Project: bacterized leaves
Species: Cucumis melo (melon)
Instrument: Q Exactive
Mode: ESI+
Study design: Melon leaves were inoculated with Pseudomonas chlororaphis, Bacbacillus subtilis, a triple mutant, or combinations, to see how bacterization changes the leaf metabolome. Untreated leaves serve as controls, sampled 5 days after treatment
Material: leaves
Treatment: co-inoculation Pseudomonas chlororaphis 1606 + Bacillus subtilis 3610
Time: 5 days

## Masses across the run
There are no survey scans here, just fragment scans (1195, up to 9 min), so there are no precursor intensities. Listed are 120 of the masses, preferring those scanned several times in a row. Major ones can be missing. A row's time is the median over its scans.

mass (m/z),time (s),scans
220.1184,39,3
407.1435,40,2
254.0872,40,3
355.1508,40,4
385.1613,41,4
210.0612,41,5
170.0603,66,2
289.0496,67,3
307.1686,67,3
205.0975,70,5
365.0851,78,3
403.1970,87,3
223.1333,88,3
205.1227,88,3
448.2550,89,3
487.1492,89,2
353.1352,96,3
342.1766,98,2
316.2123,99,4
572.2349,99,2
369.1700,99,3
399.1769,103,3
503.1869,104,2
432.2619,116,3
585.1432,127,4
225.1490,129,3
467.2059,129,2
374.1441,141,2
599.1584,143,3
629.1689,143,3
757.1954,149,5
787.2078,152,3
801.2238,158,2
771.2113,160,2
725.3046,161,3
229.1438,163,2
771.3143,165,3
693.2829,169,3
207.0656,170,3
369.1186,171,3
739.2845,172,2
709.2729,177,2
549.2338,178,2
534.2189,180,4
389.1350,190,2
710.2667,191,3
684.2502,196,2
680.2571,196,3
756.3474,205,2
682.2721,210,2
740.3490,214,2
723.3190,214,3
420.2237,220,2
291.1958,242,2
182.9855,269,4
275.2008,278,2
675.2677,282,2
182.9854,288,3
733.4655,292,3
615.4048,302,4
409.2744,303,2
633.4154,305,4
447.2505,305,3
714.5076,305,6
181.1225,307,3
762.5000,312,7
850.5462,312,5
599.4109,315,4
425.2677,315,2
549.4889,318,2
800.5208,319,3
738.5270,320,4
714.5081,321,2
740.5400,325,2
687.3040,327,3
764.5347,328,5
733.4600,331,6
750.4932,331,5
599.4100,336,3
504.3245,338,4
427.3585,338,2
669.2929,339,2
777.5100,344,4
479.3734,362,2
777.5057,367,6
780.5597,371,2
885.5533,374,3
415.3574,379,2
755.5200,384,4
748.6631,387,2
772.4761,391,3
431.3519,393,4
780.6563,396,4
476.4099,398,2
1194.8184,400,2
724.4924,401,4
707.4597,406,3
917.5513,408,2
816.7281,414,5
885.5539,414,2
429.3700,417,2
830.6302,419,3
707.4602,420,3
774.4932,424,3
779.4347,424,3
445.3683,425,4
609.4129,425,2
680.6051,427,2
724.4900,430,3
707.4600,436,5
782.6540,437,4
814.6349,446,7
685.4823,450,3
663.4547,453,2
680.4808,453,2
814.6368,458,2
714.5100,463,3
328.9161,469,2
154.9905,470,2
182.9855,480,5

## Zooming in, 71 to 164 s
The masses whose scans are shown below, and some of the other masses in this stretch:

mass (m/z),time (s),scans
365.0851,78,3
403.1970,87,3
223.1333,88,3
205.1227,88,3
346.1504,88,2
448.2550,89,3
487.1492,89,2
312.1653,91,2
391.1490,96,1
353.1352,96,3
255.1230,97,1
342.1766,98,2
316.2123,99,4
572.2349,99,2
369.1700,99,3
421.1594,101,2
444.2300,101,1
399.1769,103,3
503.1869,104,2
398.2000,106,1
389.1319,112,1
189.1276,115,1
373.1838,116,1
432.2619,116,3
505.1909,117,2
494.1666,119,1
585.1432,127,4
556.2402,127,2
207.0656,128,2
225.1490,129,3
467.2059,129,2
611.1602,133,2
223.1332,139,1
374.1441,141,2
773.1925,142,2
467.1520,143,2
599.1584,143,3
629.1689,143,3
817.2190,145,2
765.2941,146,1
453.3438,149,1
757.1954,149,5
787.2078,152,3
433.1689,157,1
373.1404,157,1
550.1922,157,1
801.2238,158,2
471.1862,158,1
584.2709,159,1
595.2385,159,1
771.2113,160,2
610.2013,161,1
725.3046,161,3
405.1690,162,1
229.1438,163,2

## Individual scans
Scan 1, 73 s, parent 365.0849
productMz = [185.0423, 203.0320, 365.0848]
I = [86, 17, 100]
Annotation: Tentative composition C15H18NaO9+. Estimated probability 0.79.
Possible structures for C15H18O9 [M+Na]+ (probability):
Caffeic acid 3-glucoside, O=C(O)C=Cc1ccc(O)c(OC2OC(CO)C(O)C(O)C2O)c1 (20%)
Glucocaffeic acid, O=C(O)C=Cc1ccc(OC2OC(CO)C(O)C(O)C2O)c(O)c1 (4%)
not listed (76%)
Peaks:
m/z 365.0848 C15H18NaO9+ (precursor)
m/z 203.0320 C9H8NaO4+
m/z 185.0423 C6H10NaO5+

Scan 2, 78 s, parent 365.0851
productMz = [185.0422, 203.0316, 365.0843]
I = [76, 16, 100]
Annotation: C15H18NaO9+; most likely C15H18O9 as [M+Na]+. No structure assigned. Estimated probability 0.70.
Possible structures for C15H18O9 [M+Na]+ (probability):
Caffeic acid 3-glucoside, O=C(O)C=Cc1ccc(O)c(OC2OC(CO)C(O)C(O)C2O)c1 (7%)
Glucocaffeic acid, O=C(O)C=Cc1ccc(OC2OC(CO)C(O)C(O)C2O)c(O)c1 (4%)
O=C(O)C(=Cc1ccc(O)cc1)OC1OC(CO)C(O)C(O)C1O (3%)
not listed (86%)
Peaks:
m/z 365.0843 C15H18NaO9+ (precursor)
m/z 203.0316 C9H8NaO4+
m/z 185.0422 C6H10NaO5+

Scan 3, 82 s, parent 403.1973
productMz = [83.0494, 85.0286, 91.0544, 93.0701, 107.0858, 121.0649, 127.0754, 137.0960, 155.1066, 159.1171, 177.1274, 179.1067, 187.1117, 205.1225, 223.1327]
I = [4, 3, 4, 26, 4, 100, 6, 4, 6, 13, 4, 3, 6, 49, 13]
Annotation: C19H31O9+; most likely C19H30O9 as [M+H]+. No structure assigned. Estimated probability 0.84.
Peaks:
m/z 223.1327 C13H19O3+
m/z 205.1225 C13H17O2+
m/z 187.1117 C13H15O+
m/z 177.1274 C12H17O+
m/z 159.1171 C12H15+
m/z 155.1066 C9H15O2+
m/z 127.0754 C7H11O2+
m/z 121.0649 C8H9O+
m/z 93.0701 C7H9+
m/z 83.0494 C5H7O+

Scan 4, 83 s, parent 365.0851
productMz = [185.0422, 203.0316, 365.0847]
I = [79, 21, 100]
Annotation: C15H18NaO9+; most likely C15H18O9 as [M+Na]+. No structure assigned. Estimated probability 0.99.
Possible structures for C15H18O9 [M+Na]+ (probability):
Caffeic acid hexoside, O=C(C=Cc1ccc(O)c(O)c1)OC1OC(CO)C(O)C(O)C1O (17%)
Glucocaffeic acid, O=C(O)C=Cc1ccc(OC2OC(CO)C(O)C(O)C2O)c(O)c1 (8%)
Caffeic acid 3-glucoside, O=C(O)C=Cc1ccc(O)c(OC2OC(CO)C(O)C(O)C2O)c1 (5%)
O=C(O)C(=Cc1ccc(O)cc1)OC1OC(CO)C(O)C(O)C1O (3%)
not listed (67%)
Peaks:
m/z 365.0847 C15H18NaO9+ (precursor)
m/z 203.0316 C9H8NaO4+
m/z 185.0422 C6H10NaO5+

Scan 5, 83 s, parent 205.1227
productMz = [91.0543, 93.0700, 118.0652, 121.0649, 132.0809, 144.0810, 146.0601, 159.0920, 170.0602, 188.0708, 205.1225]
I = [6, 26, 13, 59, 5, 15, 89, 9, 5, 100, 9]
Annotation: Composition C13H17O2+; not identified further. A better scan would help confirm this. Much of the strong signal is not assigned to this ion.

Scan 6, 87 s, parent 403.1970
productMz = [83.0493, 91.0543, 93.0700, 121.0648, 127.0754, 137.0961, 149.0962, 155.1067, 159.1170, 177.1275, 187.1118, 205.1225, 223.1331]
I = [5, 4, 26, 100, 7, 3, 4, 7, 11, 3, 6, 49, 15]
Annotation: C19H31O9+; most likely C19H30O9 as [M+H]+. No structure assigned. Estimated probability 0.84.
Peaks:
m/z 223.1331 C13H19O3+
m/z 205.1225 C13H17O2+
m/z 187.1118 C13H15O+
m/z 159.1170 C12H15+
m/z 155.1067 C9H15O2+
m/z 127.0754 C7H11O2+
m/z 121.0648 C8H9O+
m/z 93.0700 C7H9+
m/z 83.0493 C5H7O+

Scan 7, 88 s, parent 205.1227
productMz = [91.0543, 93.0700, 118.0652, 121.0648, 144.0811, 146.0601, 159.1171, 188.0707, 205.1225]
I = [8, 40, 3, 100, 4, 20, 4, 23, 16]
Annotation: Composition C13H17O2+; not identified further. A better scan would help confirm this. Estimated probability 0.98.
Peaks:
m/z 205.1225 C13H17O2+ (precursor)
m/z 159.1171 C12H15+ (loss of CH2O2)
m/z 121.0648 C8H9O+ (loss of C5H8O)
m/z 93.0700 C7H9+
m/z 91.0543 C7H7+

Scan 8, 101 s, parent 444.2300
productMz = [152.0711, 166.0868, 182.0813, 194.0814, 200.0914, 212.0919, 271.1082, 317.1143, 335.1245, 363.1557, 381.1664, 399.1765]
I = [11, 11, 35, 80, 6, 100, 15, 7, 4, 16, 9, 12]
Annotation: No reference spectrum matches. No confident formula. Small ions: 166.0868 C9H12NO2+, 152.0711 C8H10NO2+.

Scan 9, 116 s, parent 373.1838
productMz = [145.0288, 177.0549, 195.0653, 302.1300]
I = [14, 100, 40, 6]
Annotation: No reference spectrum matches. Tentative formulas, best first: C16H30NaO8+ 0.61. The first would be C16H30O8 as [M+Na]+. If C16H30NaO8+: assigned product ions: 195.0653 C10H11O4+, 177.0549 C10H9O3+, 145.0288 C9H5O2+.

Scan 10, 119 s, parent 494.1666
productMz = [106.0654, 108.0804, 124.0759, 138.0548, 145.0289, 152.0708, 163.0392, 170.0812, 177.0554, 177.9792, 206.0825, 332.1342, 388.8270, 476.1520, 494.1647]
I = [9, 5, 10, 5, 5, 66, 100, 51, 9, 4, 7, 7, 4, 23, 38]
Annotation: C23H28NO11+; most likely C23H27NO11 as [M+H]+. No structure assigned. Estimated probability 0.90.
Possible structures for C23H27NO11 [M+H]+ (probability):
Cc1ncc(COC2OC(COC(=O)C=Cc3ccc(O)c(O)c3)C(O)C(O)C2O)c(CO)c1O (in silico) (13%)
not listed (87%)
Peaks:
m/z 494.1647 C23H28NO11+ (precursor)
m/z 332.1342 C14H22NO8+
m/z 177.0554 C10H9O3+
m/z 170.0812 C8H12NO3+
m/z 163.0392 C9H7O3+
m/z 152.0708 C8H10NO2+
m/z 145.0289 C9H5O2+
m/z 138.0548 C7H8NO2+
m/z 124.0759 C7H10NO+
m/z 108.0804 C7H10N+
m/z 106.0654 C7H8N+

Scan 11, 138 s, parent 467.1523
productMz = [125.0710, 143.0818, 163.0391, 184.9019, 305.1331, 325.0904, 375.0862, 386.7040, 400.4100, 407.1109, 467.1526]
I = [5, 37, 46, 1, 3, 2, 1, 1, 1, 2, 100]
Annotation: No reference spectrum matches. Tentative formulas, best first: C18H23N6O9+ 0.09. Small ions: 143.0818 C6H11N2O2+, 125.0710 C6H9N2O+.

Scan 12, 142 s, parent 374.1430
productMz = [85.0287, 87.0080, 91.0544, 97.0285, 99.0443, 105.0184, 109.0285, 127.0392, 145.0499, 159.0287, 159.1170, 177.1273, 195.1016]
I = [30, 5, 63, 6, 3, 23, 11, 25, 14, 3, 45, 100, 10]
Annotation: [M+NH4]+ of C16H20O9; a weak lead is O=C(O)CC(=O)OCC1OC(OCc2ccccc2)C(O)C(O)C1O or something close to it. Estimated probability 0.64.
Peaks:
m/z 195.1016 C11H15O3+
m/z 177.1273 C12H17O+
m/z 159.1170 C12H15+
m/z 145.0499 C6H9O4+
m/z 127.0392 C6H7O3+
m/z 109.0285 C6H5O2+
m/z 105.0184 C3H5O4+
m/z 97.0285 C5H5O2+
m/z 91.0544 C7H7+
m/z 87.0080 C3H3O3+
m/z 85.0287 C4H5O2+

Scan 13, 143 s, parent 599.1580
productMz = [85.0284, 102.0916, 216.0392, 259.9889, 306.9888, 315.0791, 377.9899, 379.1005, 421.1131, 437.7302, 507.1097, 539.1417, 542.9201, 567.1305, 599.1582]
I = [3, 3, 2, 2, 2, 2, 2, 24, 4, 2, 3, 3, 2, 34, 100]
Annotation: C24H32NaO16+; most likely C24H32O16 as [M+Na]+. No structure assigned. Estimated probability 0.85.
Peaks:
m/z 599.1582 C24H32NaO16+ (precursor)
m/z 567.1305 C23H28NaO15+ (loss of CH4O)
m/z 539.1417 C24H27O14+
m/z 507.1097 C21H24NaO13+ (loss of C3H8O3)
m/z 421.1131 C20H21O10+
m/z 379.1005 C16H20NaO9+
m/z 85.0284 C4H5O2+

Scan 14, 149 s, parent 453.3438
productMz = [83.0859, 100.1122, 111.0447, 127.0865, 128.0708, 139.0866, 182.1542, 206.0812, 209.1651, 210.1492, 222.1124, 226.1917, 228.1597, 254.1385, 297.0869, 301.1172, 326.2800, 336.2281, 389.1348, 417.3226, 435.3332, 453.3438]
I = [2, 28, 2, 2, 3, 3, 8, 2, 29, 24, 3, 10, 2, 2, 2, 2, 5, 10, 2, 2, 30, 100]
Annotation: Composition C24H45N4O4+; not identified further. Estimated probability 1.00.
Peaks:
m/z 453.3438 C24H45N4O4+ (precursor)
m/z 435.3332 C24H43N4O3+ (loss of H2O)
m/z 417.3226 C24H41N4O2+ (loss of 2 H2O)
m/z 336.2281 C18H30N3O3+
m/z 326.2800 C18H36N3O2+
m/z 254.1385 C13H20NO4+
m/z 228.1597 C12H22NO3+
m/z 226.1917 C12H24N3O+
m/z 222.1124 C12H16NO3+
m/z 210.1492 C12H20NO2+
m/z 209.1651 C12H21N2O+
m/z 206.0812 C11H12NO3+
m/z 182.1542 C11H20NO+
m/z 139.0866 C7H11N2O+
m/z 128.0708 C6H10NO2+
m/z 127.0865 C6H11N2O+
m/z 111.0447 C6H7O2+
m/z 100.1122 C6H14N+
m/z 83.0859 C6H11+

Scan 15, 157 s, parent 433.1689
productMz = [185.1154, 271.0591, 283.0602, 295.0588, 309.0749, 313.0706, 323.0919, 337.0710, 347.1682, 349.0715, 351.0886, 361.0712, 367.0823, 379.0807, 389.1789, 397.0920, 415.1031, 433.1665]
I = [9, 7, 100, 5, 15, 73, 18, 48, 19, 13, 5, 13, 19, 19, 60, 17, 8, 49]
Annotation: Tentative composition C17H30NaO11+. Much of the strong signal is not assigned to this ion.

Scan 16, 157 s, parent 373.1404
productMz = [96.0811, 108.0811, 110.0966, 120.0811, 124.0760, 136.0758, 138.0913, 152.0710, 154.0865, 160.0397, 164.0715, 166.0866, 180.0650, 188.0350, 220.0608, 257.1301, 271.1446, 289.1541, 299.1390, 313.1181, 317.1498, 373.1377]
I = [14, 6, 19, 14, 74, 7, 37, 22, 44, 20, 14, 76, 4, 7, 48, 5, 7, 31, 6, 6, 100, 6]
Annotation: Reads as metal adduct ion. Estimated probability 0.62.

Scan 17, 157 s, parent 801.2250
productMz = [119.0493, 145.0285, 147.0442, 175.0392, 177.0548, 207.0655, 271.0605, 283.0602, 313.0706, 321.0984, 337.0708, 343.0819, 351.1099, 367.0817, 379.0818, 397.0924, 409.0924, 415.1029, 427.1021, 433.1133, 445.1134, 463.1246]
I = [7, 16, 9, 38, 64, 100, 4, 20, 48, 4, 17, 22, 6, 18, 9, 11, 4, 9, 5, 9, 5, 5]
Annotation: [M+H]+ of C38H40O19; a weak lead is 6'''-O-Sinapoylsaponarin, COc1cc(C=CC(=O)OCC2OC(Oc3cc4oc(-c5ccc(O)cc5)cc(=O)c4c(O)c3C3OC(CO)C(O)C(O)C3O)C(O)C(O)C2O)cc(OC)c1O or something close to it. Estimated probability 0.52. Likely class: Flavonoids.
Possible structures for C38H40O19 [M+H]+ (probability):
6'''-O-Sinapoylsaponarin, COc1cc(C=CC(=O)OCC2OC(Oc3cc4oc(-c5ccc(O)cc5)cc(=O)c4c(O)c3C3OC(CO)C(O)C(O)C3O)C(O)C(O)C2O)cc(OC)c1O (15%)
2''-O-(6-sinapoylglucosyl)isovitexin, COc1cc(C=CC(=O)OCC2OC(OC3C(c4c(O)cc5oc(-c6ccc(O)cc6)cc(=O)c5c4O)OC(CO)C(O)C3O)C(O)C(O)C2O)cc(OC)c1O (9%)
not listed (76%)
Peaks:
m/z 463.1246 C22H23O11+
m/z 445.1134 C22H21O10+
m/z 433.1133 C21H21O10+
m/z 427.1021 C22H19O9+
m/z 415.1029 C21H19O9+
m/z 409.0924 C22H17O8+
m/z 397.0924 C21H17O8+
m/z 379.0818 C21H15O7+
m/z 367.0817 C20H15O7+
m/z 343.0819 C18H15O7+
m/z 337.0708 C19H13O6+
m/z 313.0706 C17H13O6+
m/z 283.0602 C16H11O5+
m/z 207.0655 C11H11O4+
m/z 177.0548 C10H9O3+
m/z 175.0392 C10H7O3+
m/z 147.0442 C9H7O2+
m/z 145.0285 C9H5O2+
m/z 119.0493 C8H7O+

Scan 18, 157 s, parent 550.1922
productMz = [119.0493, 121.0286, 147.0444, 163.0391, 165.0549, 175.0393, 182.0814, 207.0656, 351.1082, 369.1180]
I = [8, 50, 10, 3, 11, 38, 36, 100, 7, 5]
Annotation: C26H32NO12+; most likely C26H31NO12 as [M+H]+. No structure assigned. Estimated probability 0.81.
Peaks:
m/z 369.1180 C17H21O9+
m/z 351.1082 C17H19O8+
m/z 207.0656 C11H11O4+
m/z 182.0814 C9H12NO3+
m/z 175.0393 C10H7O3+
m/z 165.0549 C9H9O3+
m/z 147.0444 C9H7O2+
m/z 121.0286 C7H5O2+
m/z 119.0493 C8H7O+

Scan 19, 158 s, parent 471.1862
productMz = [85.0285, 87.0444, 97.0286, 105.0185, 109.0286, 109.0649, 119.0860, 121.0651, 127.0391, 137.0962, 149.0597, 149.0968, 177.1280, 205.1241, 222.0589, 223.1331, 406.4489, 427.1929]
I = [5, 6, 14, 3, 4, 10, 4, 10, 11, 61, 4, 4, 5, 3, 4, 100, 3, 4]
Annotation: Tentative composition C22H31O11+. Estimated probability 0.78.
Peaks:
m/z 223.1331 C13H19O3+
m/z 177.1280 C12H17O+
m/z 149.0597 C9H9O2+
m/z 137.0962 C9H13O+
m/z 127.0391 C6H7O3+
m/z 121.0651 C8H9O+
m/z 109.0649 C7H9O+
m/z 109.0286 C6H5O2+
m/z 97.0286 C5H5O2+
m/z 87.0444 C4H7O2+
m/z 85.0285 C4H5O2+

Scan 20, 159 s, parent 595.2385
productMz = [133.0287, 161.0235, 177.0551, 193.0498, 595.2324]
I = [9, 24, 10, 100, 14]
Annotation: Tentative composition C29H39O13+. Estimated probability 0.77.
Peaks:
m/z 595.2324 C29H39O13+ (precursor)
m/z 193.0498 C10H9O4+
m/z 177.0551 C10H9O3+
m/z 161.0235 C9H5O3+
m/z 133.0287 C8H5O2+

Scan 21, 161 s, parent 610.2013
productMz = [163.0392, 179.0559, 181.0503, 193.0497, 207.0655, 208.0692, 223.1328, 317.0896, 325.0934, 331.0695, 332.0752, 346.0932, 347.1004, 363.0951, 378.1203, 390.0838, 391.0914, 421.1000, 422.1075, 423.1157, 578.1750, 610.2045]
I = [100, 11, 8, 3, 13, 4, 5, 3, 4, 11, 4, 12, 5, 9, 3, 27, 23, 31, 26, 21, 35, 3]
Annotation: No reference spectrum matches. Tentative formulas, best first: C28H33N3NaO11+ 0.11. Mass differences fit CH4O to 578.1750.

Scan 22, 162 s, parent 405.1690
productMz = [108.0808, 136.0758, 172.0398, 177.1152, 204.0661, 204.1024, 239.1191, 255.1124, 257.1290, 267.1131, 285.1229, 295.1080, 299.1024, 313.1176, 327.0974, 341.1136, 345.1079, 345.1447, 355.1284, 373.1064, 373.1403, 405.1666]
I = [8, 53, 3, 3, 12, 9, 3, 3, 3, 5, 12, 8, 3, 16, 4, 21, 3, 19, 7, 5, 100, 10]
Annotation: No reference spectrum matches. No confident formula. Small ions: 136.0758 C8H10NO+, 108.0808 C7H10N+. Possible markers: 136.0758 (tyrosine immonium).

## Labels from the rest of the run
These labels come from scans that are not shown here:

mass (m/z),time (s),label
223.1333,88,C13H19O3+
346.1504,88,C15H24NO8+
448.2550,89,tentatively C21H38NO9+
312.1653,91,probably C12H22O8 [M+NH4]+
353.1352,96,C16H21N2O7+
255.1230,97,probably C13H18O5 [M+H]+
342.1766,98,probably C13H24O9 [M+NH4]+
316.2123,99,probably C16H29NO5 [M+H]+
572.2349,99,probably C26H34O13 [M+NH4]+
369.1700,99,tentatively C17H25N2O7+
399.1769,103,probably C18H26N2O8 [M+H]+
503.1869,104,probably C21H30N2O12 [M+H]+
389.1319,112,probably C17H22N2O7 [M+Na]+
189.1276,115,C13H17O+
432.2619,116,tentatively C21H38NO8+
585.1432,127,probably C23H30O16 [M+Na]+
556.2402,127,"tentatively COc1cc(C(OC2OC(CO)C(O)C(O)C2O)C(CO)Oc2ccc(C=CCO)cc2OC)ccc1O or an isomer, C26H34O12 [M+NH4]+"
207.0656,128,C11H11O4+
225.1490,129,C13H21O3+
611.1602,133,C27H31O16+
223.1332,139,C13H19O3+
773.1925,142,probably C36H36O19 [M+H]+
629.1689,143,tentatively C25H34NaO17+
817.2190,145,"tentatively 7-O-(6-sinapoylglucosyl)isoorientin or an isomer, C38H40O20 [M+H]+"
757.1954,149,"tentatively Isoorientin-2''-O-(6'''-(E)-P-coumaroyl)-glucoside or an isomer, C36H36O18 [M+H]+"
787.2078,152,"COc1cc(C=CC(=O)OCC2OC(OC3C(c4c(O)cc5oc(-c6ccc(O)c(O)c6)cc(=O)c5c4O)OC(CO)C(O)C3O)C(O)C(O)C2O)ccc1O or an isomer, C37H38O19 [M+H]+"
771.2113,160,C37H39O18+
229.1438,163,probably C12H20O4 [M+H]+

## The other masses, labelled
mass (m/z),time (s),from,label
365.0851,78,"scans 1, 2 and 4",probably C15H18O9 [M+Na]+
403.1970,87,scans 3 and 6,probably C19H30O9 [M+H]+
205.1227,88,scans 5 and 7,probably C13H17O2+ (the spectrum may be mixed)
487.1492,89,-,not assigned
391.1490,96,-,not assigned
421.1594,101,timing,probably [M+Na]+ of the molecule that gives 399.1769 (C18H26N2O8)
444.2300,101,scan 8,not assigned
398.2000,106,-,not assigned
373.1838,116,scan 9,not assigned
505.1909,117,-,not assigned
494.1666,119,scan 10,probably C23H27NO11 [M+H]+
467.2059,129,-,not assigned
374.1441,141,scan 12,"tentatively O=C(O)CC(=O)OCC1OC(OCc2ccccc2)C(O)C(O)C1O or an isomer, C16H20O9 [M+NH4]+"
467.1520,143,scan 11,not assigned
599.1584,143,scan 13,probably C24H32O16 [M+Na]+
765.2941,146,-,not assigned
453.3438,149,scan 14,C24H45N4O4+
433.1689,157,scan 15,tentatively C17H30NaO11+ (the spectrum may be mixed)
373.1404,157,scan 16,probably a metal adduct ion
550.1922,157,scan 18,probably C26H31NO12 [M+H]+
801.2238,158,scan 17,"tentatively 6'''-O-Sinapoylsaponarin or an isomer, C38H40O19 [M+H]+"
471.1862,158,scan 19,tentatively C22H31O11+
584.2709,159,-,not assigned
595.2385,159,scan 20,tentatively C29H39O13+
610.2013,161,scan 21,not assigned
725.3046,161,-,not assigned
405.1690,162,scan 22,not assigned

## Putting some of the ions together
- At 103 s, 2 masses probably come from one molecule, C18H26N2O8: 399.1769 [M+H]+ and 421.1594 [M+Na]+.